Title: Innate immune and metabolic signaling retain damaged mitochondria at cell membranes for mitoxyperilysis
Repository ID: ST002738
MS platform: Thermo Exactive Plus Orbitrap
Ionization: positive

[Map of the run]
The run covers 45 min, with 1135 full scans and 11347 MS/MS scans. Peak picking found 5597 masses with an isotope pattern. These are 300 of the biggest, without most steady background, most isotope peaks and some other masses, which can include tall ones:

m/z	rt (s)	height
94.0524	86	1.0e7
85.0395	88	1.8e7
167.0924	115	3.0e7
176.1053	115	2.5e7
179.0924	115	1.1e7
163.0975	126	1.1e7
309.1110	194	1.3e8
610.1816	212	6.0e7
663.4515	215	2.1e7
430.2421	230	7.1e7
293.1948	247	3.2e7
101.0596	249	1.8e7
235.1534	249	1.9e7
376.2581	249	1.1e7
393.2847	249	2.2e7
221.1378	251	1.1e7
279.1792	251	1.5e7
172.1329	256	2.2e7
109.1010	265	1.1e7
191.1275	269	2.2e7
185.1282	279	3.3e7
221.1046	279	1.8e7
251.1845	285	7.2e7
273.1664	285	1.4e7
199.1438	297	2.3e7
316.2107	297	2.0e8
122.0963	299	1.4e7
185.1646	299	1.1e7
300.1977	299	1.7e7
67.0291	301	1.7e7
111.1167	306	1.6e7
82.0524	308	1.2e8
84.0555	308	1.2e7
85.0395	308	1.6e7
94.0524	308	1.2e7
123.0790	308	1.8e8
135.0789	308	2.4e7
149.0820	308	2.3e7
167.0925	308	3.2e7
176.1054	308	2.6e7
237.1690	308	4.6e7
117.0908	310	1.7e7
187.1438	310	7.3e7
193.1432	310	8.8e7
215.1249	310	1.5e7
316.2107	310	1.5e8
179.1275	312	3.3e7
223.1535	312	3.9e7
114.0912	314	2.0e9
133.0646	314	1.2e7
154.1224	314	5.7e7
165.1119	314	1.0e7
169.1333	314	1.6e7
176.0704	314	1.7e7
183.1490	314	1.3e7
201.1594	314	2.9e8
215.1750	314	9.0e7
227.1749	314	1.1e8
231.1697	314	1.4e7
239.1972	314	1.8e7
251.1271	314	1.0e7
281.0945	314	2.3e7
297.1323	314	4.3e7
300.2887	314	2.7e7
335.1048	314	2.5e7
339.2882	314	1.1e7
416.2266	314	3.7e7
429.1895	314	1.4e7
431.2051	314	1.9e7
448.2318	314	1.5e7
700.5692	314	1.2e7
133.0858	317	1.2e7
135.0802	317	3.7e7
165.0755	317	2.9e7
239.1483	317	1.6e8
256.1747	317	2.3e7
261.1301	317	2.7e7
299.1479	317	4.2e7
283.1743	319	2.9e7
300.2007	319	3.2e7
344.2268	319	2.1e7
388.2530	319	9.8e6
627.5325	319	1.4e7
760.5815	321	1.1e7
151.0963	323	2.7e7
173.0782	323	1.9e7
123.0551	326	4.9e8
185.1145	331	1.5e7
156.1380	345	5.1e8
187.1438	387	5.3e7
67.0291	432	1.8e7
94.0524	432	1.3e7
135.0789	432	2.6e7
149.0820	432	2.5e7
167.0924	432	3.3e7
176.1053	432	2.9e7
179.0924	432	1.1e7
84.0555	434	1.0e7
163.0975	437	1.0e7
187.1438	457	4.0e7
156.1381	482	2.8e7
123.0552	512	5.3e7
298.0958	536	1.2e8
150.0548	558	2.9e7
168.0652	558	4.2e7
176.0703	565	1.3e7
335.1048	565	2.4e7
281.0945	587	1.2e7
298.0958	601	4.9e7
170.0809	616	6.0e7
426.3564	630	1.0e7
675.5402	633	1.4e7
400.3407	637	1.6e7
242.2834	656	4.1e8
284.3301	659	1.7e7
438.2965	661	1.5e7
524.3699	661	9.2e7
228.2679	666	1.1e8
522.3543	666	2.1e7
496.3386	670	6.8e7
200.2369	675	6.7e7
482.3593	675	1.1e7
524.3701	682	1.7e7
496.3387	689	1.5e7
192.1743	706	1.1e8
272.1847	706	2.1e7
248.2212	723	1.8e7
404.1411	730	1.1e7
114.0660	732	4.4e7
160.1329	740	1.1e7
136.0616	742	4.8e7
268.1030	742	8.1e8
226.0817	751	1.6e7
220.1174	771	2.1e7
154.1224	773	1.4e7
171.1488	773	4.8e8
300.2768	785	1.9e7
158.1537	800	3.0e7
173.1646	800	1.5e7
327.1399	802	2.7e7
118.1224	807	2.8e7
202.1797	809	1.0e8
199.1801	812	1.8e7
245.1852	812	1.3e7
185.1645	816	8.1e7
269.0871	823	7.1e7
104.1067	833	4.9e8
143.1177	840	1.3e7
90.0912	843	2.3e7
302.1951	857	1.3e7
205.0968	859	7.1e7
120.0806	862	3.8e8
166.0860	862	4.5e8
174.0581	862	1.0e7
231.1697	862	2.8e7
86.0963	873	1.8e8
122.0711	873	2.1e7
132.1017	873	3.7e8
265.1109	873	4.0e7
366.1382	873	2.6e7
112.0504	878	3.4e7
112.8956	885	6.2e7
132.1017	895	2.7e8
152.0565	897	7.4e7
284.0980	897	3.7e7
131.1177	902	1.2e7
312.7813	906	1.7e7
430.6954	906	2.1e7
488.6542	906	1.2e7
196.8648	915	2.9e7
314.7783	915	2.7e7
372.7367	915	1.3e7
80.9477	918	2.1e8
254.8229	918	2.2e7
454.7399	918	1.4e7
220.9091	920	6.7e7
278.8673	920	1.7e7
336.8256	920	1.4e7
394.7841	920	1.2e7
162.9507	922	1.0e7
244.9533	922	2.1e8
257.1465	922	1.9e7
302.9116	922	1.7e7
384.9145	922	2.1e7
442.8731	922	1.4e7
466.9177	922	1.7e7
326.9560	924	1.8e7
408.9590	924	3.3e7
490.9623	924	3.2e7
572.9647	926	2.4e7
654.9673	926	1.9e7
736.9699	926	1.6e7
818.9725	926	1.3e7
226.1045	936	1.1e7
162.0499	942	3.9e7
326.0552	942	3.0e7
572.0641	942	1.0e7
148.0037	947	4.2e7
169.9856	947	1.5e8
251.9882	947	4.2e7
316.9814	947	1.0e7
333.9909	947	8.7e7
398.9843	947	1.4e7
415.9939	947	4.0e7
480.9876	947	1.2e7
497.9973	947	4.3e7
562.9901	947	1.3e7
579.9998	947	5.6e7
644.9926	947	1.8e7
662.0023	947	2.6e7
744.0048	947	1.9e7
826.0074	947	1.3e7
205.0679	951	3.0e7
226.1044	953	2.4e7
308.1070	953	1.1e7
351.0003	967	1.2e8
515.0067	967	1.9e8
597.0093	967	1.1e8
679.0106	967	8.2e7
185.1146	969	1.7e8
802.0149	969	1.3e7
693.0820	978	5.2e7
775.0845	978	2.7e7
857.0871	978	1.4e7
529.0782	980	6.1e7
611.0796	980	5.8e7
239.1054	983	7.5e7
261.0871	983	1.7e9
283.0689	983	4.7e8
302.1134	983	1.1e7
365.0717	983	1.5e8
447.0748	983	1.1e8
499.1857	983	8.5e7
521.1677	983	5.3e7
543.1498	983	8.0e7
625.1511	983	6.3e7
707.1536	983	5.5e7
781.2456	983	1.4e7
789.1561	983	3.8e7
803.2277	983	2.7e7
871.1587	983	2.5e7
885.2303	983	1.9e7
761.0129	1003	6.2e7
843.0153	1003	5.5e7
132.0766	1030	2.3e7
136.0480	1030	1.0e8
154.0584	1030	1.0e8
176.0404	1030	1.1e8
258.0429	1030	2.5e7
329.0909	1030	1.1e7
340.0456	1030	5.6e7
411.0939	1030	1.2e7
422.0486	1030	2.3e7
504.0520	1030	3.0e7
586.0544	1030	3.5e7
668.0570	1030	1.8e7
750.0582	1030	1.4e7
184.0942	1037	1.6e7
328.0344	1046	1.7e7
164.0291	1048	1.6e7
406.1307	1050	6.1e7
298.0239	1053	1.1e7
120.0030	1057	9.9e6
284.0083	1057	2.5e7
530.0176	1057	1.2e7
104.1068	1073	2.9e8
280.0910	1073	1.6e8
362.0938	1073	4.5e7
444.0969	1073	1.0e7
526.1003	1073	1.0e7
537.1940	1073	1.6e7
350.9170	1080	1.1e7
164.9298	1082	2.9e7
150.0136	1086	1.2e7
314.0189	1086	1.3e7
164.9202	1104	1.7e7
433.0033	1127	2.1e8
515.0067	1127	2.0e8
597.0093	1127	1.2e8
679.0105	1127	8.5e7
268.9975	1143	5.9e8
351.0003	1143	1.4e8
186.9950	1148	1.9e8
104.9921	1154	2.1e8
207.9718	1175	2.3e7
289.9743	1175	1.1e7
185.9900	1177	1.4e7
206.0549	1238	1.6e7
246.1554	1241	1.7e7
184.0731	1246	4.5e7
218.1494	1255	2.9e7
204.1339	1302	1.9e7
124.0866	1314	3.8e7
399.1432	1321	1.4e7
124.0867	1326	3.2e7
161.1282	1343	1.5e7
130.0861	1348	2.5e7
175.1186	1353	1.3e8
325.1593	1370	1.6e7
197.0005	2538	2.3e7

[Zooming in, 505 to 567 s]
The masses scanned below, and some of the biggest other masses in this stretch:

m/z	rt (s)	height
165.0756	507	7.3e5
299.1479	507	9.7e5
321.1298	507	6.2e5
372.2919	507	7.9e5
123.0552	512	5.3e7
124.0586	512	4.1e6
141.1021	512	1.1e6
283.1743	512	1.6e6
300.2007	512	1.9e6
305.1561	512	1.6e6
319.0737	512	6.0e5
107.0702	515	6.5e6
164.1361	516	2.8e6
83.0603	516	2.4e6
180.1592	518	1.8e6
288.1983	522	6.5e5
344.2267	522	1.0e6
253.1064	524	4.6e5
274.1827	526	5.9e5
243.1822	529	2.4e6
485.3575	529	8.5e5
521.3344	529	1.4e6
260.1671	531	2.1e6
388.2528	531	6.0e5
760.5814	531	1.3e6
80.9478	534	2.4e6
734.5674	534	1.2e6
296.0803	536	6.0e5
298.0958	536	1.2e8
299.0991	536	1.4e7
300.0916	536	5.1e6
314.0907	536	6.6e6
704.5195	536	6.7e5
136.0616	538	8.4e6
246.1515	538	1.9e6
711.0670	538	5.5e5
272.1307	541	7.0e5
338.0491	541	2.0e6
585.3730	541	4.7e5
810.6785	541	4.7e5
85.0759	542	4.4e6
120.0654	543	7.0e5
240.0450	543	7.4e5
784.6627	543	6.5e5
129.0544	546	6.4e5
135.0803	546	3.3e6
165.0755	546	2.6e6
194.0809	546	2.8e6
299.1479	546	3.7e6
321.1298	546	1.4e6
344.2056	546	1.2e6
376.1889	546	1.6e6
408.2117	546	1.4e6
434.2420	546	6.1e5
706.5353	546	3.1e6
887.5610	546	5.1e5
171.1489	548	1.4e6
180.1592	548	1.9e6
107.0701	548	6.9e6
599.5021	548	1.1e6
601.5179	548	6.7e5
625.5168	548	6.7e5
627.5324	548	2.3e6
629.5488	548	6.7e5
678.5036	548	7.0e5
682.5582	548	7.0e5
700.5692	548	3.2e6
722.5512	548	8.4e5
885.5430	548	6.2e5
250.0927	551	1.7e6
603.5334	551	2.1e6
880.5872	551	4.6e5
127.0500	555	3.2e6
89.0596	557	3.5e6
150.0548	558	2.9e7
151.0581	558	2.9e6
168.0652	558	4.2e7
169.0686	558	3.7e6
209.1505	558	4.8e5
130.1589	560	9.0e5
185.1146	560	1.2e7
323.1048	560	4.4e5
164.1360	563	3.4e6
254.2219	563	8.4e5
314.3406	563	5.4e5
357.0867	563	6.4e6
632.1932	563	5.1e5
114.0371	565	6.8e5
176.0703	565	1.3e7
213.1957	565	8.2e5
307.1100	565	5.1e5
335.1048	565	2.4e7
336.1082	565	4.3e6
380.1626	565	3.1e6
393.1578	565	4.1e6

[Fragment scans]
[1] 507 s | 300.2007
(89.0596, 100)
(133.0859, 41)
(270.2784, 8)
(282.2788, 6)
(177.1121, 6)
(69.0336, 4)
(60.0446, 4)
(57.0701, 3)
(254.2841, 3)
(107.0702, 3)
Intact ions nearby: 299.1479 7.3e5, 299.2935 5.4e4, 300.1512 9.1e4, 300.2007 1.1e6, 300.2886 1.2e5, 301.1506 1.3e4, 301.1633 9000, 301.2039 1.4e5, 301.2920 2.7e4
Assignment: Likely Hexaethylene glycol, OCCOCCOCCOCCOCCOCCO (C12H26O7, [M+NH4]+). Confidence 0.85.
Peak formulas, by exact mass:
89.0596 C4H9O2+ (*CCOCCO)
133.0859 C6H13O3+ (*CCOCCOCCO)
Chance of each structure for C12H26O7 [M+NH4]+:
Hexaethylene glycol, OCCOCCOCCOCCOCCOCCO 85%
something else 15%

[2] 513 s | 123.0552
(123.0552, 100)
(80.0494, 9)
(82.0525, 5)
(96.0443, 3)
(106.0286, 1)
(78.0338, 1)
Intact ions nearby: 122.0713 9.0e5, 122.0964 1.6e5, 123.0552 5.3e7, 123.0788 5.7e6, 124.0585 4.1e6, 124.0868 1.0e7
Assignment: The ion is C6H7N2O+. Confidence 1.00.
Peak formulas, by exact mass:
78.0338 C5H4N+ loss of CH3NO
80.0494 C5H6N+ loss of HNCO
96.0443 C5H6NO+ loss of HCN
106.0286 C6H4NO+ loss of NH3
123.0552 C6H7N2O+ (precursor)

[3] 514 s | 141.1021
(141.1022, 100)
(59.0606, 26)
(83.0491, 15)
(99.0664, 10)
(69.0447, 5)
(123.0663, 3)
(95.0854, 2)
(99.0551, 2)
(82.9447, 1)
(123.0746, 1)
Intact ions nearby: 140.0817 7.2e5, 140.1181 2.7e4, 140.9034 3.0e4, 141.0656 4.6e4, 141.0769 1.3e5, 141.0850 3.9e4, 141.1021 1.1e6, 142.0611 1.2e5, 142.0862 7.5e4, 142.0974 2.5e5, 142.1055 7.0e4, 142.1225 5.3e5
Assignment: The ion is C7H13N2O+. Confidence 0.92.
Peak formulas, by exact mass:
59.0606 C2H7N2+ loss of C5H6O
69.0447 C3H5N2+ loss of C4H8O
83.0491 C5H7O+ loss of C2H6N2
99.0551 C4H7N2O+ loss of C3H6
141.1022 C7H13N2O+ (precursor)
Chance of each structure for C7H12N2O [M+H]+:
N-ethanimidoyl-3-methylbut-2-enamide, CC(=N)NC(=O)C=C(C)C 18%
something else 82%

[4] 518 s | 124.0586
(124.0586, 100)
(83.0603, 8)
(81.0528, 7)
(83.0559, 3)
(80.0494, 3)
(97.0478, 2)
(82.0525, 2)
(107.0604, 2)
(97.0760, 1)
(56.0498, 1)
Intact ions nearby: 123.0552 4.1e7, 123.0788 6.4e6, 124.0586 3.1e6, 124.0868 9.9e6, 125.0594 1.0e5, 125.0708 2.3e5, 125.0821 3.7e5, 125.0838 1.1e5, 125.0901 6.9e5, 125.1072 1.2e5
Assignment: Best ion formula, uncertain: C6H7N2O+. What was isolated is the M+1 isotope of that ion. The spectrum may be mixed.

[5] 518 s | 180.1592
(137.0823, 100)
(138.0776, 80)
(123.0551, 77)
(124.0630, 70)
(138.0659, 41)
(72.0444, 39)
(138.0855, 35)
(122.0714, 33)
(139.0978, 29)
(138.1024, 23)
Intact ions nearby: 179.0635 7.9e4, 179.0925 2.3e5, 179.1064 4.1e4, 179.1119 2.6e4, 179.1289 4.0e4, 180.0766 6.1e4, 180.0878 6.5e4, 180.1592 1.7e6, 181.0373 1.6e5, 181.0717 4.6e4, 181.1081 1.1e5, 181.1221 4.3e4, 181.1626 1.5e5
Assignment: Unassigned.

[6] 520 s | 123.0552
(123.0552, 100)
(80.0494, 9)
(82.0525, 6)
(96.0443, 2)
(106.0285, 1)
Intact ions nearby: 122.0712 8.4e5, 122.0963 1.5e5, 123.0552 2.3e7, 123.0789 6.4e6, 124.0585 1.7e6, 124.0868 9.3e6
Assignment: [M+H]+ of C6H6N2O; best candidate, uncertain: Nicotinamide, NC(=O)c1cccnc1. Confidence 0.64.
Peak formulas, by exact mass:
80.0494 C5H6N+ loss of HNCO
96.0443 C5H6NO+ loss of HCN
106.0285 C6H4NO+ loss of NH3
123.0552 C6H7N2O+ (precursor)
Chance of each structure for C6H6N2O [M+H]+:
Nicotinamide, NC(=O)c1cccnc1 64%
something else 36%

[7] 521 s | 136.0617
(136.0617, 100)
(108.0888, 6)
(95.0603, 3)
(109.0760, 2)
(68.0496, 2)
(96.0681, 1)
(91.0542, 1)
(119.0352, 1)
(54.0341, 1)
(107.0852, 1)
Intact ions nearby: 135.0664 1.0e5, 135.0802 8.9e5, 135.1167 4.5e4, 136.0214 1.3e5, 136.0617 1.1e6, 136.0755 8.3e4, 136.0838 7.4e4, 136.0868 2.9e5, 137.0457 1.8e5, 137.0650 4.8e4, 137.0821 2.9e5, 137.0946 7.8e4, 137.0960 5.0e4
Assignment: The ion is C5H6N5+. This scan alone may not settle the call.

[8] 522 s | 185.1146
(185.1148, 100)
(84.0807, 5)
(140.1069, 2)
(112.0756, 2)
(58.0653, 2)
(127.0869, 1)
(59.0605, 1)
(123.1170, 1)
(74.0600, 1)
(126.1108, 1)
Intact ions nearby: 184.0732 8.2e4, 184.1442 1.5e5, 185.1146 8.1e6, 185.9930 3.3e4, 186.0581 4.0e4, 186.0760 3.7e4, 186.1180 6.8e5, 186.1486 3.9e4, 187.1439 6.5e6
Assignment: Fragments with one fitting formula: 140.1069 C8H14NO+, 127.0869 C6H11N2O+, 112.0756 C6H10NO+.

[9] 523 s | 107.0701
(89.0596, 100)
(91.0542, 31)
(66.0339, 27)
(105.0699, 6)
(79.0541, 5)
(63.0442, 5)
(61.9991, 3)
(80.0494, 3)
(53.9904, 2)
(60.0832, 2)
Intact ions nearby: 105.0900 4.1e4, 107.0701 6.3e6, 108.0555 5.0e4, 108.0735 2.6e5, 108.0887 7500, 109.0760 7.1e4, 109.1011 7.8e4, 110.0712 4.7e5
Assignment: Likely Diethylene glycol, OCCOCCO (C4H10O3, [M+H]+). Confidence 0.76.
Peak formulas, by exact mass:
63.0442 C2H7O2+ loss of C2H4O
89.0596 C4H9O2+ loss of H2O
Chance of each structure for C4H10O3 [M+H]+:
Diethylene glycol, OCCOCCO 76%
something else 24%

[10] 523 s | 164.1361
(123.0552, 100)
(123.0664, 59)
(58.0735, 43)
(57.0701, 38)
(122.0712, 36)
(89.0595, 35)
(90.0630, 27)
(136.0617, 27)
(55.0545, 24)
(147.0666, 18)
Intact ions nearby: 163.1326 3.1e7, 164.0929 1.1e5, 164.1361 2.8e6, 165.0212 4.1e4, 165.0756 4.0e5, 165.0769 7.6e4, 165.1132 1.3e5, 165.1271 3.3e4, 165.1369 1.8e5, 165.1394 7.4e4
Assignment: Not annotated.

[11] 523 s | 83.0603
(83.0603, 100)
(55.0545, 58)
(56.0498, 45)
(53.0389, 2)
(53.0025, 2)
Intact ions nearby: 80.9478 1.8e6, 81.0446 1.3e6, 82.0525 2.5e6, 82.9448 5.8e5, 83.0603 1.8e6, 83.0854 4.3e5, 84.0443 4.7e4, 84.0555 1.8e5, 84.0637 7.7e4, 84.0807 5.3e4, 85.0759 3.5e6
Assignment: C4H7N2+; most likely C4H6N2 as [M+H]+. No structure assigned.

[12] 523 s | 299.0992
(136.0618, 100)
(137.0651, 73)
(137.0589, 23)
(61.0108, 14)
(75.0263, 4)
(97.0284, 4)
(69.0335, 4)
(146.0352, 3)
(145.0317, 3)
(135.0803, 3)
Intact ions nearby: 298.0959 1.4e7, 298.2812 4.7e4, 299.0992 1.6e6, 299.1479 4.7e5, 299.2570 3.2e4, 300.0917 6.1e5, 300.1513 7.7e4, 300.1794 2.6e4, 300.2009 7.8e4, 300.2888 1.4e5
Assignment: Likely 5'-methylthioadenosine, CSCC1OC(n2cnc3c(N)ncnc32)C(O)C1O (C11H15N5O3S, [M+H]+). Confidence 0.88. Likely class: 5'-deoxyribonucleosides. What was isolated is the M+1 isotope of that ion.

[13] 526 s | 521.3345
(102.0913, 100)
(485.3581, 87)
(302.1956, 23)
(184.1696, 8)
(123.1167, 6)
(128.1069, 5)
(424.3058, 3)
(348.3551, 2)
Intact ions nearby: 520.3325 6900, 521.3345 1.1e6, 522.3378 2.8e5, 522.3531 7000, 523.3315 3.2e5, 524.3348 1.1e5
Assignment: Precursor loses HCl to 485.3581. Fragments with one fitting formula: 123.1167 C9H15+, 102.0913 C5H12NO+.

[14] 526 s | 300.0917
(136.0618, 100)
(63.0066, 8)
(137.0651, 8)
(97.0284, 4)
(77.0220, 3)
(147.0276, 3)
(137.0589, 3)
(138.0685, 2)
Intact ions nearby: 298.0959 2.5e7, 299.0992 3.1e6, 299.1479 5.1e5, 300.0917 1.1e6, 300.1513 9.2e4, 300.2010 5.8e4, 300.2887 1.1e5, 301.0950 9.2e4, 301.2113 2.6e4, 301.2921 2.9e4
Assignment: Ranked ion formulas (unconfirmed): C10H14N5O6+ 0.14. Fragments with one fitting formula: 136.0618 C5H6N5+.

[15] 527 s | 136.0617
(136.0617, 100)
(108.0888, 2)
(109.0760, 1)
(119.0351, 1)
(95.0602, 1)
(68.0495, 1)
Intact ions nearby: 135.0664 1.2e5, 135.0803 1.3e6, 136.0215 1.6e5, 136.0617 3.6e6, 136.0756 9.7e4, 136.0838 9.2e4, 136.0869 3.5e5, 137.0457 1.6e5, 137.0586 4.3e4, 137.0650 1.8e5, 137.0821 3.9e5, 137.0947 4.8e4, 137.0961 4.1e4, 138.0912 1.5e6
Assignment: Best ion formula, uncertain: C5H6N5+. This scan alone may not settle the call.

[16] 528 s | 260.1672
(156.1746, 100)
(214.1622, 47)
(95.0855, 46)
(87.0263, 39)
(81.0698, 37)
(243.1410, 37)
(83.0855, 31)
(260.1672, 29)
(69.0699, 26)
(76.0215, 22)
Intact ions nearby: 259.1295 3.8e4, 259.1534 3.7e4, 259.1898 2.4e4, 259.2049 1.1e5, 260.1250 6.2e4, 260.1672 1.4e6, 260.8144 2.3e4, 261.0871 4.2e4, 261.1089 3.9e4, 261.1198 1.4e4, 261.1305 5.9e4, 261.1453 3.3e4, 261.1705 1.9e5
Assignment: The ion is C13H26NO2S+. Confidence 1.00.
Peak formulas, by exact mass:
69.0699 C5H9+
76.0215 C2H6NS+
81.0698 C6H9+
83.0855 C6H11+
87.0263 C4H7S+
95.0855 C7H11+
156.1746 C10H22N+
214.1622 C12H24NS+ loss of CH2O2
243.1410 C13H23O2S+ loss of NH3
260.1672 C13H26NO2S+ (precursor)

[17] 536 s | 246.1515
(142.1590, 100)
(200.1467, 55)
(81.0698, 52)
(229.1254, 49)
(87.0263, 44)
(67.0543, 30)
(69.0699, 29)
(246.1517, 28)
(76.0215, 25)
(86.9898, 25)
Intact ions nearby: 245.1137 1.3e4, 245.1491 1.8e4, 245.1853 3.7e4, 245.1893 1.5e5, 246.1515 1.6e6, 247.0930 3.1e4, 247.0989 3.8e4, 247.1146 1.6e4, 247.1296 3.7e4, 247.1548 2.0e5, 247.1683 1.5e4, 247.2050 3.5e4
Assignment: The ion is C12H24NO2S+. Confidence 1.00. Likely class: Carboxylic acids and derivatives.
Peak formulas, by exact mass:
67.0543 C5H7+
69.0699 C5H9+
76.0215 C2H6NS+
81.0698 C6H9+
86.9898 C3H3OS+
87.0263 C4H7S+
142.1590 C9H20N+
200.1467 C11H22NS+ loss of CH2O2
229.1254 C12H21O2S+ loss of NH3
246.1517 C12H24NO2S+ (precursor)

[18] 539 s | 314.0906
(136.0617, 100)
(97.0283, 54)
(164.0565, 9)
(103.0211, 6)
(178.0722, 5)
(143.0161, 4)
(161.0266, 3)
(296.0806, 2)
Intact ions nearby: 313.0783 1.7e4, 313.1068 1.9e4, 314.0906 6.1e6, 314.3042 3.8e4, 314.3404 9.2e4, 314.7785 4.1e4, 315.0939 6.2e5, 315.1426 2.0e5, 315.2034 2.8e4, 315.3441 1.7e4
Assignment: [M+H]+ of 5'-Deoxy-5'-(methylsulfinyl)adenosine (C11H15N5O4S); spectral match. CS(=O)CC1OC(n2cnc3c(N)ncnc32)C(O)C1O.
Peak formulas, by exact mass:
97.0283 C5H5O2+
136.0617 C5H6N5+ protonated adenine
143.0161 C6H7O2S+
164.0565 C6H6N5O+
178.0722 C7H8N5O+

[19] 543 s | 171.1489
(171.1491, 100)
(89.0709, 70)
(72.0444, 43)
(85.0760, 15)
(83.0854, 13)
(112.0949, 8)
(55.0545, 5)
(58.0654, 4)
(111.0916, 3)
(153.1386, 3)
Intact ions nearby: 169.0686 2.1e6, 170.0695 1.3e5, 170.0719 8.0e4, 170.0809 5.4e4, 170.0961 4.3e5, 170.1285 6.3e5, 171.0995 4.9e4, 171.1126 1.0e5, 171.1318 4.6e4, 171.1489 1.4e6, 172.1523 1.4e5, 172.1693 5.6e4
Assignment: C9H19N2O+; most likely C9H18N2O as [M+H]+. No structure assigned. Confidence 0.88.
Peak formulas, by exact mass:
55.0545 C4H7+
58.0654 C3H8N+
72.0444 C3H6NO+ loss of C6H13N
83.0854 C6H11+ loss of C3H8N2O
85.0760 C4H9N2+ loss of C5H10O
89.0709 C3H9N2O+ loss of C6H10
111.0916 C6H11N2+ loss of C3H8O
153.1386 C9H17N2+ loss of H2O
171.1491 C9H19N2O+ (precursor)
Chance of each structure for C9H18N2O [M+H]+:
3-Cyclohexyl-1,1-dimethylurea, CN(C)C(=O)NC1CCCCC1 27%
something else 73%

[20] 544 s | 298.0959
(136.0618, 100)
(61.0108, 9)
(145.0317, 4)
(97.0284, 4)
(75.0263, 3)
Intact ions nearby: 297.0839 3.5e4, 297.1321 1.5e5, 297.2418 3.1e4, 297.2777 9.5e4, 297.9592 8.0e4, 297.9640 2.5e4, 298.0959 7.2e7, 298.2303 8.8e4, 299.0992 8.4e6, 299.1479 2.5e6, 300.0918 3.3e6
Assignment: [M+H]+, C11H15N5O3S, CSCC1OC(n2cnc3c(N)ncnc32)C(O)C1O, 5'-methylthioadenosine [level 2].
Peak formulas, by exact mass:
61.0108 C2H5S+
75.0263 C3H7S+
97.0284 C5H5O2+
136.0618 C5H6N5+ protonated adenine
145.0317 C6H9O2S+

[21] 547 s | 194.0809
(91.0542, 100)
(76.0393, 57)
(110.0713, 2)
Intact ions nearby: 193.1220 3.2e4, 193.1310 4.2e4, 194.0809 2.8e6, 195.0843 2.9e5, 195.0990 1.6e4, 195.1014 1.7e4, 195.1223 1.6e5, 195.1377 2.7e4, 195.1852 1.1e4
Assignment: Likely Phenylacetylglycine, O=C(O)CNC(=O)Cc1ccccc1 (C10H11NO3, [M+H]+). Confidence 0.74.
Peak formulas, by exact mass:
76.0393 C2H6NO2+
91.0542 C7H7+ benzyl/tropylium
Chance of each structure for C10H11NO3 [M+H]+:
Phenylacetylglycine, O=C(O)CNC(=O)Cc1ccccc1 74%
something else 26%

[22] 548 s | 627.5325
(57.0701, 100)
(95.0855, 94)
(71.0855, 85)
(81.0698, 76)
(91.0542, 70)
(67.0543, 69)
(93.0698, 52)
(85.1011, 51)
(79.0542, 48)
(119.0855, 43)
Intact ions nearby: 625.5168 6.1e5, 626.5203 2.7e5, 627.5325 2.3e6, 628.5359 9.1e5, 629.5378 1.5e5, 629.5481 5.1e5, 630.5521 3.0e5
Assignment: Best ion formula, uncertain: C41H71O4+. Confidence 0.51.
Peak formulas, by exact mass:
57.0701 C4H9+
67.0543 C5H7+
71.0855 C5H11+
79.0542 C6H7+
81.0698 C6H9+
85.1011 C6H13+
91.0542 C7H7+
93.0698 C7H9+
95.0855 C7H11+
119.0855 C9H11+

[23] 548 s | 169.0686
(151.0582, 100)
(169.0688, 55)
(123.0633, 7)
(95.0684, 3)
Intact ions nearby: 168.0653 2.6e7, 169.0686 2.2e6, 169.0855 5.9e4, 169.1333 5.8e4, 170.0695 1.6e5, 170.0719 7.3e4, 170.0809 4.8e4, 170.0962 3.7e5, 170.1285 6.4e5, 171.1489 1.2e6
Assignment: The ion is C8H10NO3+. What was isolated is the M+1 isotope of that ion.

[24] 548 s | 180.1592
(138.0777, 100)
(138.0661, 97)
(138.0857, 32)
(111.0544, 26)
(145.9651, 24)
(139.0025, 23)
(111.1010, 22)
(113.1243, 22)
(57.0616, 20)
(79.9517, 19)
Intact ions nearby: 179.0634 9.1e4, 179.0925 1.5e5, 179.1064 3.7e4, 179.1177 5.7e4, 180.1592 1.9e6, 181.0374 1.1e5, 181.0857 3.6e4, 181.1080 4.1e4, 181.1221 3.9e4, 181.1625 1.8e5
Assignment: Not annotated.

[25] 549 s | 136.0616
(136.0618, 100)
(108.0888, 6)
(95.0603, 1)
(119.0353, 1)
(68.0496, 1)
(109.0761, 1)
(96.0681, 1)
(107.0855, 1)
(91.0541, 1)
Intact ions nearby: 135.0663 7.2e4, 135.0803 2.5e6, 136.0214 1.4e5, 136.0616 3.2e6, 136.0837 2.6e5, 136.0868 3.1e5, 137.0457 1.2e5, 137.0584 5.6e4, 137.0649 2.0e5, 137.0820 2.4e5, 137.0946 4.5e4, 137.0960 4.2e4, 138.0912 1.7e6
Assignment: Comes out with scan 18, which has this ion among its fragments, so it may be a piece formed before the scan. From this scan alone: The ion is C5H6N5+. This scan alone may not settle the call.

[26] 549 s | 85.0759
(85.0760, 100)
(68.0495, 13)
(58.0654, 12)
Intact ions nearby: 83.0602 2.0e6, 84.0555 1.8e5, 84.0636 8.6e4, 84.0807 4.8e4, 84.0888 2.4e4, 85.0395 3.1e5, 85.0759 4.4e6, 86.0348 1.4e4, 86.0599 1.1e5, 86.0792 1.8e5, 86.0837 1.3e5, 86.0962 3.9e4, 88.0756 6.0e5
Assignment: C4H9N2+; most likely C4H8N2 as [M+H]+. No structure assigned. Confidence 0.71.
Peak formulas, by exact mass:
58.0654 C3H8N+ loss of HCN
68.0495 C4H6N+ loss of NH3
85.0760 C4H9N2+ (precursor)
Chance of each structure for C4H8N2 [M+H]+:
4-aminobutanenitrile, N#CCCCN 6%
2-methylpropane-1,3-diimine, CC(C=N)C=N 4%
something else 90%

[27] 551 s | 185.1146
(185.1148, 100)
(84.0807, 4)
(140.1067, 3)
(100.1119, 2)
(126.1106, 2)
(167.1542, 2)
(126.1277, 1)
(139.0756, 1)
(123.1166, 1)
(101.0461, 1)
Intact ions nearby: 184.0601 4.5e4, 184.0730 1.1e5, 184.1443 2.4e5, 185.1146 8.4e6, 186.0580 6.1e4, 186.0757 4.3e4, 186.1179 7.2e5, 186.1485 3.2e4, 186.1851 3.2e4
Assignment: Fragments with one fitting formula: 140.1067 C8H14NO+, 139.0756 C8H11O2+.

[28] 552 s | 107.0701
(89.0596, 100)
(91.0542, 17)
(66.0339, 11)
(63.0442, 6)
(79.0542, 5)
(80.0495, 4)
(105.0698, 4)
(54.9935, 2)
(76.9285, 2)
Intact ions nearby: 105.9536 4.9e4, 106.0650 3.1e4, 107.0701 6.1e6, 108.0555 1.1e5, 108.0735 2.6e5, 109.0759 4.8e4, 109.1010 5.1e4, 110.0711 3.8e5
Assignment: Likely Diethylene glycol, OCCOCCO (C4H10O3, [M+H]+). Confidence 0.73. Likely class: Organooxygen compounds. This scan alone may not settle the call.
Peak formulas, by exact mass:
63.0442 C2H7O2+ loss of C2H4O
89.0596 C4H9O2+ loss of H2O
Chance of each structure for C4H10O3 [M+H]+:
Diethylene glycol, OCCOCCO 73%
something else 27%

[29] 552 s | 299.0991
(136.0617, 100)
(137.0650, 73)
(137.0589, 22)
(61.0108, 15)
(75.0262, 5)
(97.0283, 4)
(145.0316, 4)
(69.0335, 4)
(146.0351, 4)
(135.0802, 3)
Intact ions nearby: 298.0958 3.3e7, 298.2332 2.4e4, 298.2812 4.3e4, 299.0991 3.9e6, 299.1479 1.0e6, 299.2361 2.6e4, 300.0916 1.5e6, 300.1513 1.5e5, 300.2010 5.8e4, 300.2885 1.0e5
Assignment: Likely 5'-methylthioadenosine, CSCC1OC(n2cnc3c(N)ncnc32)C(O)C1O (C11H15N5O3S, [M+H]+). What was isolated is the M+1 isotope of that ion. Confidence 0.88.

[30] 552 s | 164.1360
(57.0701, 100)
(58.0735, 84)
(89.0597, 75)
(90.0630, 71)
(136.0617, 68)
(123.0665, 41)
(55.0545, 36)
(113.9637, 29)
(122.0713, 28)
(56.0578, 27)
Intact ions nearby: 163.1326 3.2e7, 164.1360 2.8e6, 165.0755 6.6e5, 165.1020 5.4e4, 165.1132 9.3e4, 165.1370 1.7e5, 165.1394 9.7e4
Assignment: Unknown.

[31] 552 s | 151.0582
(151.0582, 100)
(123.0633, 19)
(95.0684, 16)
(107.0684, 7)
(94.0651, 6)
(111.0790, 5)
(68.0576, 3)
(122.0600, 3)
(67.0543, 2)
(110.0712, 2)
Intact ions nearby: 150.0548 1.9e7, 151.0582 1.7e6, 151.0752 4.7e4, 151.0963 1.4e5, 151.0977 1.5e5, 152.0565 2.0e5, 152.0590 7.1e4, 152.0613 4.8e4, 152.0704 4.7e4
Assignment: Best ion formula, uncertain: C8H8NO2+. What was isolated is the M+1 isotope of that ion.

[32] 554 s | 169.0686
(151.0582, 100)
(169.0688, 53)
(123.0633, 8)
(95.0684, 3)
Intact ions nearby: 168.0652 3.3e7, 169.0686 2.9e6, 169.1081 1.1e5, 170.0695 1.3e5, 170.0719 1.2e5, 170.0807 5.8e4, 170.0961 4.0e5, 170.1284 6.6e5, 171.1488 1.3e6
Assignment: The ion is C8H10NO3+. What was isolated is the M+1 isotope of that ion.

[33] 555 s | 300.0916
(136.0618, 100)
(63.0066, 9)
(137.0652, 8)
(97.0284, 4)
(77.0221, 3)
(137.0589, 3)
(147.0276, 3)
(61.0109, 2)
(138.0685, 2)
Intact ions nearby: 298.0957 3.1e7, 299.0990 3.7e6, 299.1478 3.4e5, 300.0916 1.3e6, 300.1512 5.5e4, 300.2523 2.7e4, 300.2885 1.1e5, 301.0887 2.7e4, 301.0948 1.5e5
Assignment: [M+H]+ of C11H15N5O3S; best candidate, uncertain: 5'-methylthioadenosine, CSCC1OC(n2cnc3c(N)ncnc32)C(O)C1O. What was isolated is the M+2 isotope of that ion. Confidence 0.54.

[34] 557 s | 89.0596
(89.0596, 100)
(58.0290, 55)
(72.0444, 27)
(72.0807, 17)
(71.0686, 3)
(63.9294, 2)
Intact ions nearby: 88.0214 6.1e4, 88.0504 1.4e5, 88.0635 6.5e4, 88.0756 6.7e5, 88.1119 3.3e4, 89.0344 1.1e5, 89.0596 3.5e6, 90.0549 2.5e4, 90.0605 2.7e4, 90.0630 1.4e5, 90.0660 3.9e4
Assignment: Best ion formula, uncertain: C4H9O2+. Possibly formed in the source.

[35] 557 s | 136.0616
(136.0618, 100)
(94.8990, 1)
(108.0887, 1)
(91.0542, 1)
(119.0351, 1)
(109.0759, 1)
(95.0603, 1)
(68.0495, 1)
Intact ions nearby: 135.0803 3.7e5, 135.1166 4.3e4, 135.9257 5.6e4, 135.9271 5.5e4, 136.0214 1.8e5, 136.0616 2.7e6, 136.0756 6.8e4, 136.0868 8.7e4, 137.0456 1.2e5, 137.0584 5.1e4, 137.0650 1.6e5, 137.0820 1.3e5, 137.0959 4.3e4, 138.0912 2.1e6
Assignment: This mass peaks at the same time as that of scan 18, whose fragments include this mass, so it may be a piece broken off in the ion source. Going by this scan only: The ion is C5H6N5+. This scan alone may not settle the call.

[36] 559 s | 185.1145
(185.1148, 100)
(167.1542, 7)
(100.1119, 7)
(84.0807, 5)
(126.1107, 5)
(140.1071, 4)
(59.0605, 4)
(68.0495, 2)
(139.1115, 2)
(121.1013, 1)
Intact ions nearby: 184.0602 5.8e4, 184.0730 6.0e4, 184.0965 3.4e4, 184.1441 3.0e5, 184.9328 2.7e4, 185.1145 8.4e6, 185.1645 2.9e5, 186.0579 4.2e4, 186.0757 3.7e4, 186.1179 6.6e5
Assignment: Fragments with one fitting formula: 140.1071 C8H14NO+.

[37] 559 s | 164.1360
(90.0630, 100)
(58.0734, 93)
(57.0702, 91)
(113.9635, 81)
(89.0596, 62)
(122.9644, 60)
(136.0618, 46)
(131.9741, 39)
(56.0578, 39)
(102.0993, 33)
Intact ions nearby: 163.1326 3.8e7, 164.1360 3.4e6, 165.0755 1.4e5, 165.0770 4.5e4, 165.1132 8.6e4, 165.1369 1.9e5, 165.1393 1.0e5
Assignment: Unassigned.

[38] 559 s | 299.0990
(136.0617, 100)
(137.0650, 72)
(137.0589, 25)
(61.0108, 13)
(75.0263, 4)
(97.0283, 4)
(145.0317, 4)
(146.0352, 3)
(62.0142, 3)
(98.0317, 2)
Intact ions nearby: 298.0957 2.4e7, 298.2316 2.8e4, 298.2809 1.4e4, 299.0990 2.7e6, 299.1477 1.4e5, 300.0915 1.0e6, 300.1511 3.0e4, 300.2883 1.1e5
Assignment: Likely 5'-methylthioadenosine, CSCC1OC(n2cnc3c(N)ncnc32)C(O)C1O (C11H15N5O3S, [M+H]+). What was isolated is the M+1 isotope of that ion. Confidence 0.87.

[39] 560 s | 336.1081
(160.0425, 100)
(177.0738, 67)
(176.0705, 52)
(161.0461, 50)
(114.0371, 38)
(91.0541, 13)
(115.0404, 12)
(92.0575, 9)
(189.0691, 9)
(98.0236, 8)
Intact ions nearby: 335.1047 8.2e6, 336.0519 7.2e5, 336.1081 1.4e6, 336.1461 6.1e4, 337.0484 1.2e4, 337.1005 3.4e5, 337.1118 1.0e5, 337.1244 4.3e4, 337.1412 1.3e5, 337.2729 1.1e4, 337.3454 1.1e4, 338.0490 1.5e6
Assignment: The ion is C16H19N2O4S+. Confidence 0.98. Likely class: Peptidomimetics. What was isolated is the M+1 isotope of that ion.

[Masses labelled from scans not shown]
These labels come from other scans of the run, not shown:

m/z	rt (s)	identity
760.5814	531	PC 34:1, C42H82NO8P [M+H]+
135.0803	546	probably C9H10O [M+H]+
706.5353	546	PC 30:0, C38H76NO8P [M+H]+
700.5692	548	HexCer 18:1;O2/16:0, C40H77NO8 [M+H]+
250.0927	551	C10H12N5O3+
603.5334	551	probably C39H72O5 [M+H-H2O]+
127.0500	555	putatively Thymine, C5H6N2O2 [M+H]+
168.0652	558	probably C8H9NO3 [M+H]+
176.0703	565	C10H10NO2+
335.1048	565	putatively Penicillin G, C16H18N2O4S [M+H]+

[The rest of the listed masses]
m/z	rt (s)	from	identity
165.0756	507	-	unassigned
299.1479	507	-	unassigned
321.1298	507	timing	probably [M+K]+ of the molecule that gives 300.2007 (likely Hexaethylene glycol), usually a lab contaminant
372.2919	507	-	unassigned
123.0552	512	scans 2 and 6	tentatively Nicotinamide, C6H6N2O [M+H]+
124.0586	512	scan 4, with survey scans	probably an isotope peak of 123.0552
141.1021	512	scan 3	C7H13N2O+
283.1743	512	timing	probably [M+H]+ of the molecule that gives 300.2007 (likely Hexaethylene glycol), usually a lab contaminant
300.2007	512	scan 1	likely Hexaethylene glycol, C12H26O7 [M+NH4]+, usually a lab contaminant
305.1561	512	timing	probably [M+Na]+ of the molecule that gives 300.2007 (likely Hexaethylene glycol), usually a lab contaminant
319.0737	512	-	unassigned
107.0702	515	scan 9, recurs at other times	likely Diethylene glycol, C4H10O3 [M+H]+, usually a lab contaminant (perhaps background, or a peak's tail)
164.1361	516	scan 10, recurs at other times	unassigned (perhaps background, or a peak's tail)
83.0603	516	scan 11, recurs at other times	probably C4H6N2 [M+H]+ (perhaps background, or a peak's tail)
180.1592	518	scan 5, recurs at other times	unassigned (perhaps background, or a peak's tail)
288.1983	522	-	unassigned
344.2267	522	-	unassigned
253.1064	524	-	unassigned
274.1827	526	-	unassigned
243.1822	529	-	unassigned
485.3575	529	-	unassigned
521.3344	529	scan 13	unassigned
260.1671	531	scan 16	C13H26NO2S+
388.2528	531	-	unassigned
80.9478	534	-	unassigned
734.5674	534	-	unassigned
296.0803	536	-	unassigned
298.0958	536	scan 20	putatively 5'-methylthioadenosine, C11H15N5O3S [M+H]+
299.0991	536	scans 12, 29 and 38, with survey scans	probably an isotope peak of 298.0958
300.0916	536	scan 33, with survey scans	probably an isotope peak of 298.0958
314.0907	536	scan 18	putatively 5'-Deoxy-5'-(methylsulfinyl)adenosine, C11H15N5O4S [M+H]+
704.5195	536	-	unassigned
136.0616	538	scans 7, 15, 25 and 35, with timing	C5H6N5+, probably an in-source fragment of the molecule that gives 298.0958 (putatively 5'-methylthioadenosine)
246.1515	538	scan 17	C12H24NO2S+
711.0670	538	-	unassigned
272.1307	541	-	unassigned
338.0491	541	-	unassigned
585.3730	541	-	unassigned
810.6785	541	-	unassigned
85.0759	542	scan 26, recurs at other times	probably C4H8N2 [M+H]+ (perhaps background, or a peak's tail)
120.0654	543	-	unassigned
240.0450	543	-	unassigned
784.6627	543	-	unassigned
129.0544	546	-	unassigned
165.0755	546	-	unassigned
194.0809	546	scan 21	likely Phenylacetylglycine, C10H11NO3 [M+H]+
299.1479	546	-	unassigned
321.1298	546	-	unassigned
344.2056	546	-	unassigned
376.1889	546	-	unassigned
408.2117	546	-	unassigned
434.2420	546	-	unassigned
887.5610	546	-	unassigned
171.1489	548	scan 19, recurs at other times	probably C9H18N2O [M+H]+ (perhaps background, or a peak's tail)
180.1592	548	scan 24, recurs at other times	unassigned (perhaps background, or a peak's tail)
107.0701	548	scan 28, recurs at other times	likely Diethylene glycol, C4H10O3 [M+H]+, usually a lab contaminant (perhaps background, or a peak's tail)
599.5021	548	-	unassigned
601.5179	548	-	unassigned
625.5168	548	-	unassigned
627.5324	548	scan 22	tentatively C41H71O4+
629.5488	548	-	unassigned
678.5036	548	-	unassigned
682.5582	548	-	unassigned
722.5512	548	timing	probably [M+Na]+ of the molecule that gives 700.5692 (HexCer 18:1;O2/16:0)
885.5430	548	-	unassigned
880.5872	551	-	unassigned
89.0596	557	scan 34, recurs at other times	tentatively C4H9O2+ (perhaps background, or a peak's tail)
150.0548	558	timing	probably [M+H-H2O]+ of the molecule that gives 168.0652 (C8H9NO3)
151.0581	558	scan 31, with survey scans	probably an isotope peak of 150.0548
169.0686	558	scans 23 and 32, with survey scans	probably an isotope peak of 168.0652
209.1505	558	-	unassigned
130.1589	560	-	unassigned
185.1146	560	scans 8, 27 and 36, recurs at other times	unassigned (perhaps background, or a peak's tail)
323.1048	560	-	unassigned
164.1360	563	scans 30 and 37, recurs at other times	unassigned (perhaps background, or a peak's tail)
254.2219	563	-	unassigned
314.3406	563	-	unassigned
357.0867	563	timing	probably [M+Na]+ of the molecule that gives 335.1048 (putatively Penicillin G)
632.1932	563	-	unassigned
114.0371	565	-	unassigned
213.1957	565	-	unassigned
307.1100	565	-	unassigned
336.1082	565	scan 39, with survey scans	probably an isotope peak of 335.1048
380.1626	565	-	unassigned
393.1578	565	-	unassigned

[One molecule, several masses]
- At 512 s, 4 masses probably come from one molecule, likely Hexaethylene glycol (C12H26O7), usually a lab contaminant: 300.2007 [M+NH4]+, 283.1743 [M+H]+, 305.1561 [M+Na]+ and 321.1298 [M+K]+.
- At 536 s, 2 masses probably come from one molecule, putatively 5'-methylthioadenosine (C11H15N5O3S): 298.0958 [M+H]+ and 136.0616 fragment.
- At 548 s, 2 masses probably come from one molecule, HexCer 18:1;O2/16:0 (C40H77NO8): 700.5692 [M+H]+ and 722.5512 [M+Na]+.
- At 558 s, 2 masses probably come from one molecule, C8H9NO3: 168.0652 [M+H]+ and 150.0548 [M+H-H2O]+.
- At 565 s, 2 masses probably come from one molecule, putatively Penicillin G (C16H18N2O4S): 335.1048 [M+H]+ and 357.0867 [M+Na]+.